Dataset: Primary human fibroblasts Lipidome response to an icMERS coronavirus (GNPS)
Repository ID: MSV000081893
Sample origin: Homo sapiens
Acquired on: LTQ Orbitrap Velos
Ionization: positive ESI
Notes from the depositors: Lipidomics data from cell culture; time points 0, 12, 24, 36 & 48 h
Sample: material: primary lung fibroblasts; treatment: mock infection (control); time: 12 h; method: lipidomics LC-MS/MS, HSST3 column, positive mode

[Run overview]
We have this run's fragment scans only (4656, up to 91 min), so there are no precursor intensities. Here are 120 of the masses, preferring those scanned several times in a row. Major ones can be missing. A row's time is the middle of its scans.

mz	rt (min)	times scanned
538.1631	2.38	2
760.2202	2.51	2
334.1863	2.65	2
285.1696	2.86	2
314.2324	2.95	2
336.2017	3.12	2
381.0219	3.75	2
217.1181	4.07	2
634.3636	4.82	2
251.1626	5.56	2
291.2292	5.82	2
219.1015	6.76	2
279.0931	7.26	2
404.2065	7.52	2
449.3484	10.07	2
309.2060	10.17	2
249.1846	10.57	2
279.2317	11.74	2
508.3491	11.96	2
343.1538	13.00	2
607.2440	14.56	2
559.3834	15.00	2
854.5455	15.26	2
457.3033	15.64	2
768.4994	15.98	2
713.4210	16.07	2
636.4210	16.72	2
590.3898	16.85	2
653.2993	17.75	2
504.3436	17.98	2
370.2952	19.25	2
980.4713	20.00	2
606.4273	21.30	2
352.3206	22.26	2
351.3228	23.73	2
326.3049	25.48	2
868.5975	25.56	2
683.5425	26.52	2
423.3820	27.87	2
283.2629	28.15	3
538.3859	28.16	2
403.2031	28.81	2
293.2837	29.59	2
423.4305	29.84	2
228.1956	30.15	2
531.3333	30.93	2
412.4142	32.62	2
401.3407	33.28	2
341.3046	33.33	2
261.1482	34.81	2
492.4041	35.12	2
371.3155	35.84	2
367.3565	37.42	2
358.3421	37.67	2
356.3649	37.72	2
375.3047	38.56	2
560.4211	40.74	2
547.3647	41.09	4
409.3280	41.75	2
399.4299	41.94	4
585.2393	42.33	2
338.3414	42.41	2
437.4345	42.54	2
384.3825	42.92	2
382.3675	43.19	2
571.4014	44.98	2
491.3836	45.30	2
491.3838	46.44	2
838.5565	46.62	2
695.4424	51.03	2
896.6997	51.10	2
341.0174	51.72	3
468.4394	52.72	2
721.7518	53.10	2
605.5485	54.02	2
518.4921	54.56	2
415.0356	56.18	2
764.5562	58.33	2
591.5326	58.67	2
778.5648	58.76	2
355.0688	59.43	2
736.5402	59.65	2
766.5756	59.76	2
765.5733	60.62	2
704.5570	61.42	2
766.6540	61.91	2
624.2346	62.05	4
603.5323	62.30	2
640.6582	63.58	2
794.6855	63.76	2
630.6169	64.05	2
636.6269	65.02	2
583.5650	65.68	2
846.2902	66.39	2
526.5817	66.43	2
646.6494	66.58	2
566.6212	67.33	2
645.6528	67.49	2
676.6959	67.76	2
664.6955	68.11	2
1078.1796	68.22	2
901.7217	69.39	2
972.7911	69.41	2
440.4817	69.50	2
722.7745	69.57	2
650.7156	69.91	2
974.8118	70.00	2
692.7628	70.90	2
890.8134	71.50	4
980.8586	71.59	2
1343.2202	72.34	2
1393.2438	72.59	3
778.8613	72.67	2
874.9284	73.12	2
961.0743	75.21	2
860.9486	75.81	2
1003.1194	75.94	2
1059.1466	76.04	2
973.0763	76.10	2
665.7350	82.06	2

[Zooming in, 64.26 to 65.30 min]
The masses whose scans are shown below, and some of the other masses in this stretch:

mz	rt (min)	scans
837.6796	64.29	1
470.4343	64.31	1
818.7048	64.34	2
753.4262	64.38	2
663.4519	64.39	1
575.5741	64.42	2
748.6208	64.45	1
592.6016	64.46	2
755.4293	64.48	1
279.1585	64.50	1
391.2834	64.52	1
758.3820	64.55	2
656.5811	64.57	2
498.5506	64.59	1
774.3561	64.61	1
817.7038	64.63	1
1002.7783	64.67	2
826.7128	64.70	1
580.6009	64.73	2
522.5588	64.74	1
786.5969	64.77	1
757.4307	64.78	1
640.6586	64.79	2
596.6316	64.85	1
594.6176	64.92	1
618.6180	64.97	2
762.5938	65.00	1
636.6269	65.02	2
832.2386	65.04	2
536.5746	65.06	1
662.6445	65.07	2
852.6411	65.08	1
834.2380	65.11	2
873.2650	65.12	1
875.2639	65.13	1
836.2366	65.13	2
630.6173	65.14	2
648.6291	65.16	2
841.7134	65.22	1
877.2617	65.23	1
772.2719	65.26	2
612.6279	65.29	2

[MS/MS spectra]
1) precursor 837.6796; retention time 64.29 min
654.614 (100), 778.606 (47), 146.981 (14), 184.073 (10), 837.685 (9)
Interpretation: Likely the lipid SM 42:1;O2 (C47H95N2O6P, [M+Na]+).
Peak formulas, by exact mass: 146.981: C2H5NaO4P+; 778.606: C44H86NNaO6P+; 837.685: precursor

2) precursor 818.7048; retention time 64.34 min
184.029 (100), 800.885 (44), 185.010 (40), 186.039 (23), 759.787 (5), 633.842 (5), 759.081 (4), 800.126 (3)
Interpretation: Ion formula probably C46H97N3O6P+. A better scan would help confirm this.
Peak formulas, by exact mass: 185.010: C6H6N2O3P+

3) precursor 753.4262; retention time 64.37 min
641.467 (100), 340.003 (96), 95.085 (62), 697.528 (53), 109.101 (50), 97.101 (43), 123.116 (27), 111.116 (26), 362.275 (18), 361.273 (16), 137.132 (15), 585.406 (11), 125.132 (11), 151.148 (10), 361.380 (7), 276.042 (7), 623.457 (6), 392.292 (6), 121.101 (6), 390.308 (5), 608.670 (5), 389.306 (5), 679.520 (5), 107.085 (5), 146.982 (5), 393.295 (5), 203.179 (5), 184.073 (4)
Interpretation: Small ions: 151.148 C11H19+, 137.132 C10H17+, 125.132 C9H17+, 123.116 C9H15+, 121.101 C9H13+, 111.116 C8H15+, 109.101 C8H13+, 97.101 C7H13+, 95.085 C7H11+.

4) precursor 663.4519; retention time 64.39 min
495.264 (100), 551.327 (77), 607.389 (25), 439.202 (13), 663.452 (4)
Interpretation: Likely Tris(2,4-di-tert-butylphenyl)phosphate, CC(C)(C)c1ccc(OP(=O)(Oc2ccc(C(C)(C)C)cc2C(C)(C)C)Oc2ccc(C(C)(C)C)cc2C(C)(C)C)c(C(C)(C)C)c1 or a close isomer (C42H63O4P, [M+H]+).
Chance of each structure for C42H63O4P [M+H]+: 0.40 Tris(2,4-di-tert-butylphenyl)phosphate, CC(C)(C)c1ccc(OP(=O)(Oc2ccc(C(C)(C)C)cc2C(C)(C)C)Oc2ccc(C(C)(C)C)cc2C(C)(C)C)c(C(C)(C)C)c1; 0.04 tris(3,5-ditert-butylphenyl) phosphate, CC(C)(C)c1cc(OP(=O)(Oc2cc(C(C)(C)C)cc(C(C)(C)C)c2)Oc2cc(C(C)(C)C)cc(C(C)(C)C)c2)cc(C(C)(C)C)c1; 0.56 not listed
Peak formulas, by exact mass: 439.202: C26H32O4P+; 495.264: C30H40O4P+; 551.327: C34H48O4P+; 607.389: C38H56O4P+; 663.452: precursor

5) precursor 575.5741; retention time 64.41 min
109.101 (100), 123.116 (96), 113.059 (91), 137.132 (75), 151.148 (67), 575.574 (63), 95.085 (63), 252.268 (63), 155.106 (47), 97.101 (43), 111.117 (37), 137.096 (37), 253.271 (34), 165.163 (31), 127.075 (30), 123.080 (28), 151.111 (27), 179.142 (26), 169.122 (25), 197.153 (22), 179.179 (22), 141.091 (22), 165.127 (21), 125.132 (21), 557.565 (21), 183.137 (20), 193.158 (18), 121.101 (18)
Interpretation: Ion formula probably C39H75O2+.
Peak formulas, by exact mass: 95.085: C7H11+; 97.101: C7H13+; 109.101: C8H13+; 111.117: C8H15+; 113.059: C6H9O2+; 121.101: C9H13+; 123.080: C8H11O+; 123.116: C9H15+; 125.132: C9H17+; 127.075: C7H11O2+; 137.096: C9H13O+; 137.132: C10H17+; 141.091: C8H13O2+; 151.111: C10H15O+; 151.148: C11H19+; 155.106: C9H15O2+; 165.127: C11H17O+; 165.163: C12H21+; 169.122: C10H17O2+; 179.142: C12H19O+; 179.179: C13H23+; 183.137: C11H19O2+; 193.158: C13H21O+; 197.153: C12H21O2+; 557.565: C39H73O+; 575.574: precursor

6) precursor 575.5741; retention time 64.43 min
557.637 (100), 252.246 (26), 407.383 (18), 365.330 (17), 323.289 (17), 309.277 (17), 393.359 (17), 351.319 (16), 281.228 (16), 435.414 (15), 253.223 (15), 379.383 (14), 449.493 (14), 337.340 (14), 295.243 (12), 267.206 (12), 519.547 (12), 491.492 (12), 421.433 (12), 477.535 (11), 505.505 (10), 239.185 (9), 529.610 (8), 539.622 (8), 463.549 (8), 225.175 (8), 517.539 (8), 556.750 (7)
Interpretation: Ion formula C39H75O2+; adduct and structure open. Another ion of the same compound would help confirm this. Much of the strong signal is not assigned to this ion.

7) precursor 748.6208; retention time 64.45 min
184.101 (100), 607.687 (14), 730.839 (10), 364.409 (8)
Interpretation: Ion formula probably C42H87NO7P+. A better scan would help confirm this.

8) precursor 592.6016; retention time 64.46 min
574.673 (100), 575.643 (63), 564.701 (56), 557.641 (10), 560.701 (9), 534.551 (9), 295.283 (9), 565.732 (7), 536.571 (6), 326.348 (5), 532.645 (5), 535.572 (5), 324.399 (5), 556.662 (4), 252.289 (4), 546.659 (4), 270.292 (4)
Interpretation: Ion formula C39H78NO2+; adduct and structure open. A better scan would help confirm this.

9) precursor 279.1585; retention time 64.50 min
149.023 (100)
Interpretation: Ion C16H23O4+, likely [M+H]+ of C16H22O4; structure open. A better scan would help confirm this.
Chance of each structure for C16H22O4 [M+H]+: 0.22 Diisobutyl phthalate, CC(C)COC(=O)c1ccccc1C(=O)OCC(C)C; 0.04 Dibutyl phthalate, CCCCOC(=O)c1ccccc1C(=O)OCCCC; 0.03 Octyl hydrogen phthalate, CCCCCCCCOC(=O)c1ccccc1C(=O)O; 0.71 not listed
Peak formulas, by exact mass: 149.023: C8H5O3+

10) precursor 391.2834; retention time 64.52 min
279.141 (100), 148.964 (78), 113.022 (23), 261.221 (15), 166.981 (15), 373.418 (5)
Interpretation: Ion formula probably C24H39O4+. A better scan would help confirm this. Much of the strong signal is not assigned to this ion.

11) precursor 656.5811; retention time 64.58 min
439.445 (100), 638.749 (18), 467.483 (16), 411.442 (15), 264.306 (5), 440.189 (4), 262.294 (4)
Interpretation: Ion formula C39H78NO6+; adduct and structure open. A better scan would help confirm this. Much of the strong signal is not assigned to this ion.

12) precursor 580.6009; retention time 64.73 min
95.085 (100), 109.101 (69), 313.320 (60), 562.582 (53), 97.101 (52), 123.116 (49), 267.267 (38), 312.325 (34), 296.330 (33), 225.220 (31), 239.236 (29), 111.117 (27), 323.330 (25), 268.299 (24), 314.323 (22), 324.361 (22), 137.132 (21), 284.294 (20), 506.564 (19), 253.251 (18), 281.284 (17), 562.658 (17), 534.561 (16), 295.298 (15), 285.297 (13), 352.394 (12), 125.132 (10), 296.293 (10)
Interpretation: Mass differences fit C2H6O to 534.561. Small ions: 137.132 C10H17+, 125.132 C9H17+, 123.116 C9H15+, 111.117 C8H15+, 109.101 C8H13+, 97.101 C7H13+, 95.085 C7H11+.

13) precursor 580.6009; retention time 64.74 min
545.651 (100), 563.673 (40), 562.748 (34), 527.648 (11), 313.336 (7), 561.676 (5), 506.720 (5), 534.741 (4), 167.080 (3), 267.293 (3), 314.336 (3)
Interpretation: Ion formula probably C38H78NO2+.

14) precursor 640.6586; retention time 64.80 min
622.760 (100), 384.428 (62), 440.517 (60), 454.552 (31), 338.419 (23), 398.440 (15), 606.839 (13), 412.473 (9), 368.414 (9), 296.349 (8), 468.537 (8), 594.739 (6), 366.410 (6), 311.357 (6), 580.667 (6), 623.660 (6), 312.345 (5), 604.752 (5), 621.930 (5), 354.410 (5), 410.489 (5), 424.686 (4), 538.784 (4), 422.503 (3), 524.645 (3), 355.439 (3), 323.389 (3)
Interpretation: Ion formula probably C41H86NO3+. A better scan would help confirm this.

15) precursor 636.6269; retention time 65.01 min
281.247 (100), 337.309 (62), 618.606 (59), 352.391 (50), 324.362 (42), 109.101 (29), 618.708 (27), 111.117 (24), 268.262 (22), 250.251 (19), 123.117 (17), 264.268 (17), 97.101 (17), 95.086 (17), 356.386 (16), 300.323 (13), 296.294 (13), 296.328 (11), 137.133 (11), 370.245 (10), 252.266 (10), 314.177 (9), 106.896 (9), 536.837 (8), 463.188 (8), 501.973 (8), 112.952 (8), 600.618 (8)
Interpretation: Likely the lipid Cer 41:1;O2 (C41H81NO3, [M+H]+).
Peak formulas, by exact mass: 95.086: C7H11+; 97.101: C7H13+; 109.101: C8H13+; 111.117: C8H15+; 123.117: C9H15+; 137.133: C10H17+; 250.251: C17H32N+; 252.266: C17H34N+; 264.268: C18H34N+; 268.262: C17H34NO+; 281.247: C18H33O2+; 296.294: C19H38NO+; 296.328: C20H42N+; 324.362: C22H46N+; 337.309: C22H41O2+; 352.391: C24H50N+; 356.386: C23H50NO+

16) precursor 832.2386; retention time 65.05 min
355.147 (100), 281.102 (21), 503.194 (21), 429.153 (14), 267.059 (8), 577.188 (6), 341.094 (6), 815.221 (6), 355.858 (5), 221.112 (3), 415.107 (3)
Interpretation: Reads as siloxane background ion. A better scan would help confirm this.

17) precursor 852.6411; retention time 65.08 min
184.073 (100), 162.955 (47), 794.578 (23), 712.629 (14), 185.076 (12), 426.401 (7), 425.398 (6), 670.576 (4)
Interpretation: The ion is best explained as C49H91NO8P+.
Peak formulas, by exact mass: 184.073: C5H15NO4P+; 425.398: C27H53O3+

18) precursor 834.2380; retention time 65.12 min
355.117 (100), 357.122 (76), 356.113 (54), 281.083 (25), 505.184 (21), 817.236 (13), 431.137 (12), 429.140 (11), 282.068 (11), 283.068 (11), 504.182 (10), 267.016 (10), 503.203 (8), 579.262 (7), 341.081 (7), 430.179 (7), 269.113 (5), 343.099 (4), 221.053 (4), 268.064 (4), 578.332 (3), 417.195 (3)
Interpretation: Reads as siloxane background ion. A better scan would help confirm this.

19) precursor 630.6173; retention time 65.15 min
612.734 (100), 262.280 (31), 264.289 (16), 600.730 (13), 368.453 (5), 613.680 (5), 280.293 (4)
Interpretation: Reads as inorganic or metal-containing ion. A better scan would help confirm this.

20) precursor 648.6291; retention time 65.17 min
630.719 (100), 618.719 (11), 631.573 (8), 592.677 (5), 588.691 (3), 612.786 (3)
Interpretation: Ion formula probably C42H82NO3+. Another ion of the same compound would help confirm this.

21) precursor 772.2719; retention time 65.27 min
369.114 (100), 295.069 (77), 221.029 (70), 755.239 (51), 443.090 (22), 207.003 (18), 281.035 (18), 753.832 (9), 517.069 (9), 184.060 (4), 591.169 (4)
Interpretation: Reads as siloxane background ion. A better scan would help confirm this.

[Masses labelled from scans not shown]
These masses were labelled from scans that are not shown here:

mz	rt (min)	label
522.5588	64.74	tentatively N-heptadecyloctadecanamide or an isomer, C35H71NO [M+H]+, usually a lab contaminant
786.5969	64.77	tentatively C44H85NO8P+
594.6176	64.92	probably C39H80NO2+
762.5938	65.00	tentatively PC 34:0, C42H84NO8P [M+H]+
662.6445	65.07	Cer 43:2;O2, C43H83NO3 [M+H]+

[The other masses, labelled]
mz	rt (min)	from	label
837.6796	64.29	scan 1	likely SM 42:1;O2, C47H95N2O6P [M+Na]+
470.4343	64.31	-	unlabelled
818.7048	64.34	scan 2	tentatively C46H97N3O6P+
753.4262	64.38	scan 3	unlabelled
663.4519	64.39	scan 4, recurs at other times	likely Tris(2,4-di-tert-butylphenyl)phosphate or an isomer, C42H63O4P [M+H]+, usually a lab contaminant (perhaps background, or a peak's tail)
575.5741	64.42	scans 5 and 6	tentatively C39H75O2+
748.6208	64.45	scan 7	tentatively C42H87NO7P+
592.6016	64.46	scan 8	probably C39H78NO2+
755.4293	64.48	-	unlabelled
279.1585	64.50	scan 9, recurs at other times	probably C16H22O4 [M+H]+ (perhaps background, or a peak's tail)
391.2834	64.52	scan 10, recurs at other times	tentatively C24H39O4+ (the spectrum may be mixed) (perhaps background, or a peak's tail)
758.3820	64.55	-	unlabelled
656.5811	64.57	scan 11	probably C39H78NO6+ (the spectrum may be mixed)
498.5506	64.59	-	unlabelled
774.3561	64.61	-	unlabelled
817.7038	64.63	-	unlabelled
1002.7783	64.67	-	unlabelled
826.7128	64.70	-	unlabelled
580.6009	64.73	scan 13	tentatively C38H78NO2+
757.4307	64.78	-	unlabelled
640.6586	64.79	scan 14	tentatively C41H86NO3+
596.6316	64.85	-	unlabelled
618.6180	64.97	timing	probably [M+H-H2O]+ of the molecule that gives 636.6269 (likely Cer 41:1;O2)
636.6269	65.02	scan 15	likely Cer 41:1;O2, C41H81NO3 [M+H]+
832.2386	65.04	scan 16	probably a siloxane background ion
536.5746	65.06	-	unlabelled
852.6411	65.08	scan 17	C49H91NO8P+
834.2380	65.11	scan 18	probably a siloxane background ion
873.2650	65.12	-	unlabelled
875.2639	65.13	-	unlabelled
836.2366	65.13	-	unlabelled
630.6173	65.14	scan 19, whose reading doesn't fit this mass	unlabelled
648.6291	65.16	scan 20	tentatively C42H82NO3+
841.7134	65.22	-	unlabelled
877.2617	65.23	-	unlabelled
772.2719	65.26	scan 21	probably a siloxane background ion
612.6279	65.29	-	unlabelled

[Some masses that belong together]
- At 65.02 min, 2 masses probably come from one molecule, likely Cer 41:1;O2 (C41H81NO3): 636.6269 [M+H]+ and 618.6180 [M+H-H2O]+.